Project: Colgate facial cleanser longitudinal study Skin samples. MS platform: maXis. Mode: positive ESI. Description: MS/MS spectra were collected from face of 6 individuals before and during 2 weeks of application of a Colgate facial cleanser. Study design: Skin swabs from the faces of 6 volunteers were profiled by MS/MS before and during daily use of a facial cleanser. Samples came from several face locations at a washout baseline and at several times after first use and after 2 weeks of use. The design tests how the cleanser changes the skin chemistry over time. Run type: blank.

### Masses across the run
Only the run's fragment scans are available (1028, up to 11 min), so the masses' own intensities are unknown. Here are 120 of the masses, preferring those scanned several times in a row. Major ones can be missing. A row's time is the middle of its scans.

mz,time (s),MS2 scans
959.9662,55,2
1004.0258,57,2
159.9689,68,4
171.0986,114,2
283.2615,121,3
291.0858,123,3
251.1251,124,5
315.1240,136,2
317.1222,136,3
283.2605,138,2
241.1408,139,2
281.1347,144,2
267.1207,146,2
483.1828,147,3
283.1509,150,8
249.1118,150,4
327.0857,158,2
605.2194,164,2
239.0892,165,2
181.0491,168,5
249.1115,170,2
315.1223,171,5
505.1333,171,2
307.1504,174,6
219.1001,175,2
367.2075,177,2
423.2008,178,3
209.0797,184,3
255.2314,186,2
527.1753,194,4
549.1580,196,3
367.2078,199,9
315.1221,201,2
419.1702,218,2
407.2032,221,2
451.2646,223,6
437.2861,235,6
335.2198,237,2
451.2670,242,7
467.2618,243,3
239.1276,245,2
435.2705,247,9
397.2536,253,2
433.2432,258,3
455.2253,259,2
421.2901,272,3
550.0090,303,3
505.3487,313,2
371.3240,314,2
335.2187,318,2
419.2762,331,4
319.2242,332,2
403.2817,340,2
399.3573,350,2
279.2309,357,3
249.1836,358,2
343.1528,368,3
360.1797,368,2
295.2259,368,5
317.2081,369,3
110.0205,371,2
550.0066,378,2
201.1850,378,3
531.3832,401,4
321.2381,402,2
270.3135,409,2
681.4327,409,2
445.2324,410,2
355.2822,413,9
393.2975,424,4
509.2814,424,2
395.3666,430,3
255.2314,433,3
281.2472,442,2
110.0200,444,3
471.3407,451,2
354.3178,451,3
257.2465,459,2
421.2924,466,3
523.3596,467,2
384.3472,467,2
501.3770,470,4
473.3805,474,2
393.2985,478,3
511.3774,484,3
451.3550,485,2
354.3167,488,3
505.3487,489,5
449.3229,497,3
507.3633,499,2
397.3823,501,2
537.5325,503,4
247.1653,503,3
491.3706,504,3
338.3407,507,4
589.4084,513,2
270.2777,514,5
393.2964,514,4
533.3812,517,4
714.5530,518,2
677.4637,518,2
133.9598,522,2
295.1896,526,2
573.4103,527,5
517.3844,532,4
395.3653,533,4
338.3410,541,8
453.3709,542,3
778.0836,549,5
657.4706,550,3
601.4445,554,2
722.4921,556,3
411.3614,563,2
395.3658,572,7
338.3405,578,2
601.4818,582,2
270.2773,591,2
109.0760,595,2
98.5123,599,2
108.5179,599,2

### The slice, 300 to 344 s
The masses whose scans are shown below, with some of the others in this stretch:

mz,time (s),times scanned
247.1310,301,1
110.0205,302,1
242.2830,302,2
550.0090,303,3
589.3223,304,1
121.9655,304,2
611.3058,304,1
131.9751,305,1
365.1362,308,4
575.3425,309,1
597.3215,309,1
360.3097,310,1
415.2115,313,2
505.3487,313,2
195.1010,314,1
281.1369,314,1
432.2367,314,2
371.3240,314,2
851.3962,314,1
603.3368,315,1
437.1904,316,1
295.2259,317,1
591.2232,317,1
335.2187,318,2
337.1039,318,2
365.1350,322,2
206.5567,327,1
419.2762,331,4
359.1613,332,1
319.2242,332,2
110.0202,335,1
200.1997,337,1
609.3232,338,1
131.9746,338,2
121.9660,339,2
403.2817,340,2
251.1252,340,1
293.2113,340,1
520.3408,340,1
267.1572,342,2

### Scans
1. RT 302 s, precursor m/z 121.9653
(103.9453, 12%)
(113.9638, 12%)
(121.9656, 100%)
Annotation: Reads as inorganic or metal-containing ion. This scan alone may not settle the call.

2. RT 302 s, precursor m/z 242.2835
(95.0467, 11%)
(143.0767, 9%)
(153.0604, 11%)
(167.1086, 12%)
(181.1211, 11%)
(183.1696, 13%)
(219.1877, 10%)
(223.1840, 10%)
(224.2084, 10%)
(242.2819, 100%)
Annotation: Tentative composition C16H36N+.

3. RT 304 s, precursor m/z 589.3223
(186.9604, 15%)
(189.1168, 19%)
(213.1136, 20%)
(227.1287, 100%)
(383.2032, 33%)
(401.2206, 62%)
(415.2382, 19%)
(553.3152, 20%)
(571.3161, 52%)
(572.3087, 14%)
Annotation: Composition C29H49O12+; not identified further. This scan alone may not settle the call.

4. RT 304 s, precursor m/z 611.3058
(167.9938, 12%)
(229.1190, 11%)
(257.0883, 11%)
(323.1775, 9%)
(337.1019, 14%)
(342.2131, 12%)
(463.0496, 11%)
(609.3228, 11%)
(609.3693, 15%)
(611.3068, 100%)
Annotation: Composition C29H48NaO12+; not identified further. This ion alone may not settle the call.

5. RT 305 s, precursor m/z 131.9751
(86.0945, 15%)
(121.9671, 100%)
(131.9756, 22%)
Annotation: Reads as inorganic or metal-containing ion. This scan alone may not settle the call.

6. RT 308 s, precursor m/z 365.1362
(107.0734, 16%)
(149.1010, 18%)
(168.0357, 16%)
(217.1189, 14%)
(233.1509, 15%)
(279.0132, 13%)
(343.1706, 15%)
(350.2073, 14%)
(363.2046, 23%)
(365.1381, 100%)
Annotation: Tentative composition C20H22NaO5+. This ion alone may not settle the call.

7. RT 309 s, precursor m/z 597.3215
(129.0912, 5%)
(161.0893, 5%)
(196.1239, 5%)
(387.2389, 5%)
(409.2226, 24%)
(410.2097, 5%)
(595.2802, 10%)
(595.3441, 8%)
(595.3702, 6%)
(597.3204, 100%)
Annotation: Composition C29H50NaO11+; not identified further. This ion alone may not settle the call.

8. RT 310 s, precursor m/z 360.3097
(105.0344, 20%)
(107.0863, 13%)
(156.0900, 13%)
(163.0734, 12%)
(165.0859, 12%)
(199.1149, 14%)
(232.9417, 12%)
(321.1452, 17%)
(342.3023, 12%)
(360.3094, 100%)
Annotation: Tentative composition C20H42NO4+. This scan alone may not settle the call.

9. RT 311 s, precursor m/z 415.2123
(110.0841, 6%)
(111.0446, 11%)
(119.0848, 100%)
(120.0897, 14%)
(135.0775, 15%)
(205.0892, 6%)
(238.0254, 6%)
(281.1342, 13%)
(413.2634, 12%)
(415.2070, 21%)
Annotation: C24H31O6+; most likely C24H30O6 as [M+H]+. No structure assigned.
Peak formulas, by exact mass: 111.0446 C6H7O2+; 119.0848 C9H11+; 281.1342 C22H17+; 415.2070 precursor

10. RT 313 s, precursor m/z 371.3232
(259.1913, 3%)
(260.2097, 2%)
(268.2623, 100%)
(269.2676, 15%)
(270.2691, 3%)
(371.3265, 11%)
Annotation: Tentative composition C21H43N2O3+.
Peak formulas, by exact mass: 268.2623 C17H34NO+; 371.3265 precursor

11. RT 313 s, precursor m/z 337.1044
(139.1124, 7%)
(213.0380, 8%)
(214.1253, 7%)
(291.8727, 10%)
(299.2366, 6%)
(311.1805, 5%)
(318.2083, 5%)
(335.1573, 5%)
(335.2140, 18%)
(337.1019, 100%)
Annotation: Tentative composition C18H18NaO5+. This ion alone may not settle the call.

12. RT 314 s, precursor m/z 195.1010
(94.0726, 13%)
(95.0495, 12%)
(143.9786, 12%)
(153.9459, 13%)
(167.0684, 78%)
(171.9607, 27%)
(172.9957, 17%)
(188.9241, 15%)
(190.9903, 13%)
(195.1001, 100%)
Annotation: Tentative composition C11H15O3+. Much of the strong signal is not assigned to this ion.

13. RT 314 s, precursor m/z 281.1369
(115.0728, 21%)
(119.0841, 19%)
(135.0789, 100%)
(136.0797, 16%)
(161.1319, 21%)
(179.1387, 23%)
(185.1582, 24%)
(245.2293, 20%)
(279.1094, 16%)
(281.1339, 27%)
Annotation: Tentative composition C15H21O5+. This scan alone may not settle the call. Much of the strong signal is not assigned to this ion.

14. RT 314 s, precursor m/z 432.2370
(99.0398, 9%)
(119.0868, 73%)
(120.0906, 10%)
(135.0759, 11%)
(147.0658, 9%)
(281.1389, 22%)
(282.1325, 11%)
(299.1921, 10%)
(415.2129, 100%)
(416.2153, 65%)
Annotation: Appears at about the same time as scan 9, and together they fit one molecule, C24H30O6, as [M+H]+ there and [M+NH4]+ here. The ion is then C24H34NO6+.
Peak formulas, by exact mass: 147.0658 C6H11O4+; 281.1389 C15H21O5+; 282.1325 C14H20NO5+; 415.2129 C24H31O6+
Possible structures for C24H30O6 [M+NH4]+ (probability): CCc1ccc(C2OC3COC(c4ccc(CC)cc4)OC3C(C(O)CO)O2)cc1, p=0.06; Dimethyldibenzylidene sorbitol, Cc1ccc(C2OC3COC(c4ccc(C)c(C)c4)OC3C(C(O)CO)O2)cc1C, p=0.05; Cc1ccc(C2OCC(C3OC(c4ccc(C)c(C)c4)OC3C(O)CO)O2)cc1C, p=0.05; Cc1ccc(C2OCC(C(O)C(O)C3COC(c4ccc(C)c(C)c4)O3)O2)cc1C, p=0.04; Cc1cc(C)cc(C2OC3COC(c4cc(C)cc(C)c4)OC3C(C(O)CO)O2)c1, p=0.03; other, p=0.77

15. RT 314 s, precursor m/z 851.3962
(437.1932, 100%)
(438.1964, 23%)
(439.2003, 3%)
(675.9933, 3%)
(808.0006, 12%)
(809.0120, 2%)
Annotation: Appears at about the same time as scan 9, and the two masses fit one molecule, C24H30O6, as [M+H]+ there and [2M+Na]+ here. That would make the ion C48H60NaO12+.

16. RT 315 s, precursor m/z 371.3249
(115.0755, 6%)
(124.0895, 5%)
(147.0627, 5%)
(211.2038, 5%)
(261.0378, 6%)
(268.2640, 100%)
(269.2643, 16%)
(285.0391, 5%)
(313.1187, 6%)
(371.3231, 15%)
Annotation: Tentative composition C21H43N2O3+. This scan alone may not settle the call.
Peak formulas, by exact mass: 115.0755 C6H11O2+; 211.2038 C14H27O+; 268.2640 C17H34NO+; 371.3231 precursor

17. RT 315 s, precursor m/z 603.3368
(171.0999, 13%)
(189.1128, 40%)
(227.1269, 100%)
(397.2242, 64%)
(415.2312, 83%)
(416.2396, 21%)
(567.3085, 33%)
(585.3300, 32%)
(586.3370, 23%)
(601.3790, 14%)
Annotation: Tentative composition C30H51O12+.
Peak formulas, by exact mass: 171.0999 C9H15O3+; 189.1128 C9H17O4+; 227.1269 C12H19O4+; 397.2242 C21H33O7+; 415.2312 C21H35O8+; 585.3300 C30H49O11+

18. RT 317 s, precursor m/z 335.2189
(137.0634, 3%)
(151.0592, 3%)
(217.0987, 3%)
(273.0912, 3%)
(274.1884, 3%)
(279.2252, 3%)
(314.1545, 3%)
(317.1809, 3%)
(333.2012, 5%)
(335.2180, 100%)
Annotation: Tentative composition C18H32NaO4+.

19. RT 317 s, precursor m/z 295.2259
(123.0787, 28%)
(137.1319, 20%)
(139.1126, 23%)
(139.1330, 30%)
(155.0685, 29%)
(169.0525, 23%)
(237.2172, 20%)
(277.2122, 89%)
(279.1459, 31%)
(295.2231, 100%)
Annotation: Small ions: 139.1126 C9H15O+, 137.1319 C10H17+.

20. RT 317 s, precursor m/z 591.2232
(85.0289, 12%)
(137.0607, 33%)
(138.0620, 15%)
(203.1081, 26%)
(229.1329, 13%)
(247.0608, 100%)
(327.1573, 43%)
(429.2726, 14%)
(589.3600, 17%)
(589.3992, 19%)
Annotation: Small ions: 137.0607 C8H9O2+, 85.0289 C4H5O2+.

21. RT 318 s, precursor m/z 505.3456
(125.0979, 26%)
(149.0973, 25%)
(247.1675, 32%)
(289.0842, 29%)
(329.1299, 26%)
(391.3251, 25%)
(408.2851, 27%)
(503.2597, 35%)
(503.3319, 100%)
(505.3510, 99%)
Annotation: Tentative composition C28H50NaO6+. This scan alone may not settle the call.

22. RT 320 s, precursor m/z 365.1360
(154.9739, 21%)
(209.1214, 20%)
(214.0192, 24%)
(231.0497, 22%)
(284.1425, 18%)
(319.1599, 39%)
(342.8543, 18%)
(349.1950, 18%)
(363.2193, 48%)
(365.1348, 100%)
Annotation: Tentative composition C20H22NaO5+. This ion alone may not settle the call. Much of the strong signal is not assigned to this ion.

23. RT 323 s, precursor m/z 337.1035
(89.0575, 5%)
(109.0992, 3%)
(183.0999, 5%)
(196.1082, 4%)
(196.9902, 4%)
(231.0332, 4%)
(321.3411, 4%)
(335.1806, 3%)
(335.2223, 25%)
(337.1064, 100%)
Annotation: Tentative composition C18H18NaO5+. This ion alone may not settle the call.

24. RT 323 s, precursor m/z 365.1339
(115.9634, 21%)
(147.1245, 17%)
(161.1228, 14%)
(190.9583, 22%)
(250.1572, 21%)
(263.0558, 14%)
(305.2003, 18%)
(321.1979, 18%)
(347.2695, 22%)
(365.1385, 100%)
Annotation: Composition C20H22NaO5+; not identified further. This ion alone may not settle the call.

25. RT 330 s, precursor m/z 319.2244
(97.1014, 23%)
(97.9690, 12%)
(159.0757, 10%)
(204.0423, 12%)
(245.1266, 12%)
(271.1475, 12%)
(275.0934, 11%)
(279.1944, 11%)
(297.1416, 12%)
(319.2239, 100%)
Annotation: Tentative composition C20H31O3+. This scan alone may not settle the call.

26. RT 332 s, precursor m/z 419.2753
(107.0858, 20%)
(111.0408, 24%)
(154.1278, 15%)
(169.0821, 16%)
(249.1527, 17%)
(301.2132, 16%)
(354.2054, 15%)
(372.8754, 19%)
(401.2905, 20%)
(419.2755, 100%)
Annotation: Tentative composition C25H39O5+. This scan alone may not settle the call. Much of the strong signal is not assigned to this ion.

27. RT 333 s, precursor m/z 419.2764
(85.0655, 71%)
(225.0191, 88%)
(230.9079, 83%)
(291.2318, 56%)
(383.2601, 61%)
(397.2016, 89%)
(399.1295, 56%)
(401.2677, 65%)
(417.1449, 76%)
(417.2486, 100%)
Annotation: Tentative composition C25H39O5+. This scan alone may not settle the call.

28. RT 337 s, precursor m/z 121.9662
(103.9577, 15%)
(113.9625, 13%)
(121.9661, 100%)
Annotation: Likely iron adduct ion: FeC2H5NNa+. This scan alone may not settle the call.

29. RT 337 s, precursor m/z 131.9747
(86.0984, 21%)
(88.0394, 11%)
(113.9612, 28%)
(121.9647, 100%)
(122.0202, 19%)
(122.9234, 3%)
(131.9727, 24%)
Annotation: Likely iron adduct ion: FeC2H6NO2+.

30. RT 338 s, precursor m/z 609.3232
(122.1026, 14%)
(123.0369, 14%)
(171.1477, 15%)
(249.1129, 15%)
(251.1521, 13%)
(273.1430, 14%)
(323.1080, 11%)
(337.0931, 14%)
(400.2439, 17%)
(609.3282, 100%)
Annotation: Tentative composition C30H50NaO11+. This ion alone may not settle the call.

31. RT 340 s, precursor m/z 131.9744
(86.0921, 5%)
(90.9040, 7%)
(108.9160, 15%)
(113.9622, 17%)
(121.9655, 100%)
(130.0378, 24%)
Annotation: Likely iron adduct ion: FeC2H6NO2+.

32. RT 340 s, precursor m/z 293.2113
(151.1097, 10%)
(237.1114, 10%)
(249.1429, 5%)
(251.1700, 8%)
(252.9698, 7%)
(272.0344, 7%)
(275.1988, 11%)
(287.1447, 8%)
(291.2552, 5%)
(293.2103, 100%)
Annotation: Composition C18H29O3+; not identified further. This scan alone may not settle the call.

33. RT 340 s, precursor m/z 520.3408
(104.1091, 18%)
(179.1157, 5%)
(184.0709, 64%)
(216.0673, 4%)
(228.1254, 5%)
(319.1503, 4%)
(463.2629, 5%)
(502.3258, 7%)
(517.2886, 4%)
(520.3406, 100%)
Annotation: Composition C26H51NO7P+; not identified further.

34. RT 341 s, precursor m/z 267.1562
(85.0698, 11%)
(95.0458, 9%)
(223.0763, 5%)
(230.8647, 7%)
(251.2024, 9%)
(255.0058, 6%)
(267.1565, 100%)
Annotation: Tentative composition C15H23O4+. This scan alone may not settle the call.

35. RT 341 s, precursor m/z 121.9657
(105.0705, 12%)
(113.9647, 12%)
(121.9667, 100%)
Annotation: Likely iron adduct ion: FeC2H5NNa+. This scan alone may not settle the call.

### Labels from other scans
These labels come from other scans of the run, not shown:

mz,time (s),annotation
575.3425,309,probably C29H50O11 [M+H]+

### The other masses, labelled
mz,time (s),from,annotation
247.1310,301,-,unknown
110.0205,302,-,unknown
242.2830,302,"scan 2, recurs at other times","tentatively C16H36N+ (perhaps background, or a peak's tail)"
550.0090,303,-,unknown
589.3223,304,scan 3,probably C29H49O12+
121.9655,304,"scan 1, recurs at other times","probably an inorganic or metal-containing ion (perhaps background, or a peak's tail)"
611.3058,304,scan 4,probably C29H48NaO12+
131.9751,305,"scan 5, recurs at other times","probably an inorganic or metal-containing ion (perhaps background, or a peak's tail)"
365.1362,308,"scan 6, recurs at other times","tentatively C20H22NaO5+ (perhaps background, or a peak's tail)"
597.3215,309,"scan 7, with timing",probably [M+Na]+ of the molecule that gives 575.3425 (C29H50O11)
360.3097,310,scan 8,tentatively C20H42NO4+
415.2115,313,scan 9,probably C24H30O6 [M+H]+
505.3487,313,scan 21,tentatively C28H50NaO6+
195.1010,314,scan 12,tentatively C11H15O3+ (the spectrum may be mixed)
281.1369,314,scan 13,tentatively C15H21O5+ (the spectrum may be mixed)
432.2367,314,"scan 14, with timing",probably [M+NH4]+ of the molecule that gives 415.2115 (C24H30O6)
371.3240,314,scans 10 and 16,tentatively C21H43N2O3+
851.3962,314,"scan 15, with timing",probably [2M+Na]+ of the molecule that gives 415.2115 (C24H30O6)
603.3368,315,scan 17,tentatively C30H51O12+
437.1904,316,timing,probably [M+Na]+ of the molecule that gives 415.2115 (C24H30O6)
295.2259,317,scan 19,unknown
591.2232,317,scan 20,unknown
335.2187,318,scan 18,tentatively C18H32NaO4+
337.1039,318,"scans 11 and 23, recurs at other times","tentatively C18H18NaO5+ (perhaps background, or a peak's tail)"
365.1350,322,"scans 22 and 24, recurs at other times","tentatively C20H22NaO5+ (the spectrum may be mixed) (perhaps background, or a peak's tail)"
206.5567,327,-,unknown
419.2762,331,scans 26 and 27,tentatively C25H39O5+ (the spectrum may be mixed)
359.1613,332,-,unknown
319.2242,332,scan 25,tentatively C20H31O3+
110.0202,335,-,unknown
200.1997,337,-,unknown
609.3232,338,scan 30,tentatively C30H50NaO11+
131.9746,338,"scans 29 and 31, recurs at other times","probably an iron adduct ion (perhaps background, or a peak's tail)"
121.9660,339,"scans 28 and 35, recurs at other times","probably an iron adduct ion (perhaps background, or a peak's tail)"
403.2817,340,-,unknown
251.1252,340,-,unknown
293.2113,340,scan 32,probably C18H29O3+
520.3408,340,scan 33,probably C26H51NO7P+
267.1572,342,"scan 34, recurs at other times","tentatively C15H23O4+ (perhaps background, or a peak's tail)"

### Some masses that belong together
- At 309 s, 2 masses probably come from one molecule, C29H50O11: 575.3425 [M+H]+ and 597.3215 [M+Na]+.
- At 313 s, 4 masses probably come from one molecule, C24H30O6: 415.2115 [M+H]+, 437.1904 [M+Na]+, 432.2367 [M+NH4]+ and 851.3962 [2M+Na]+.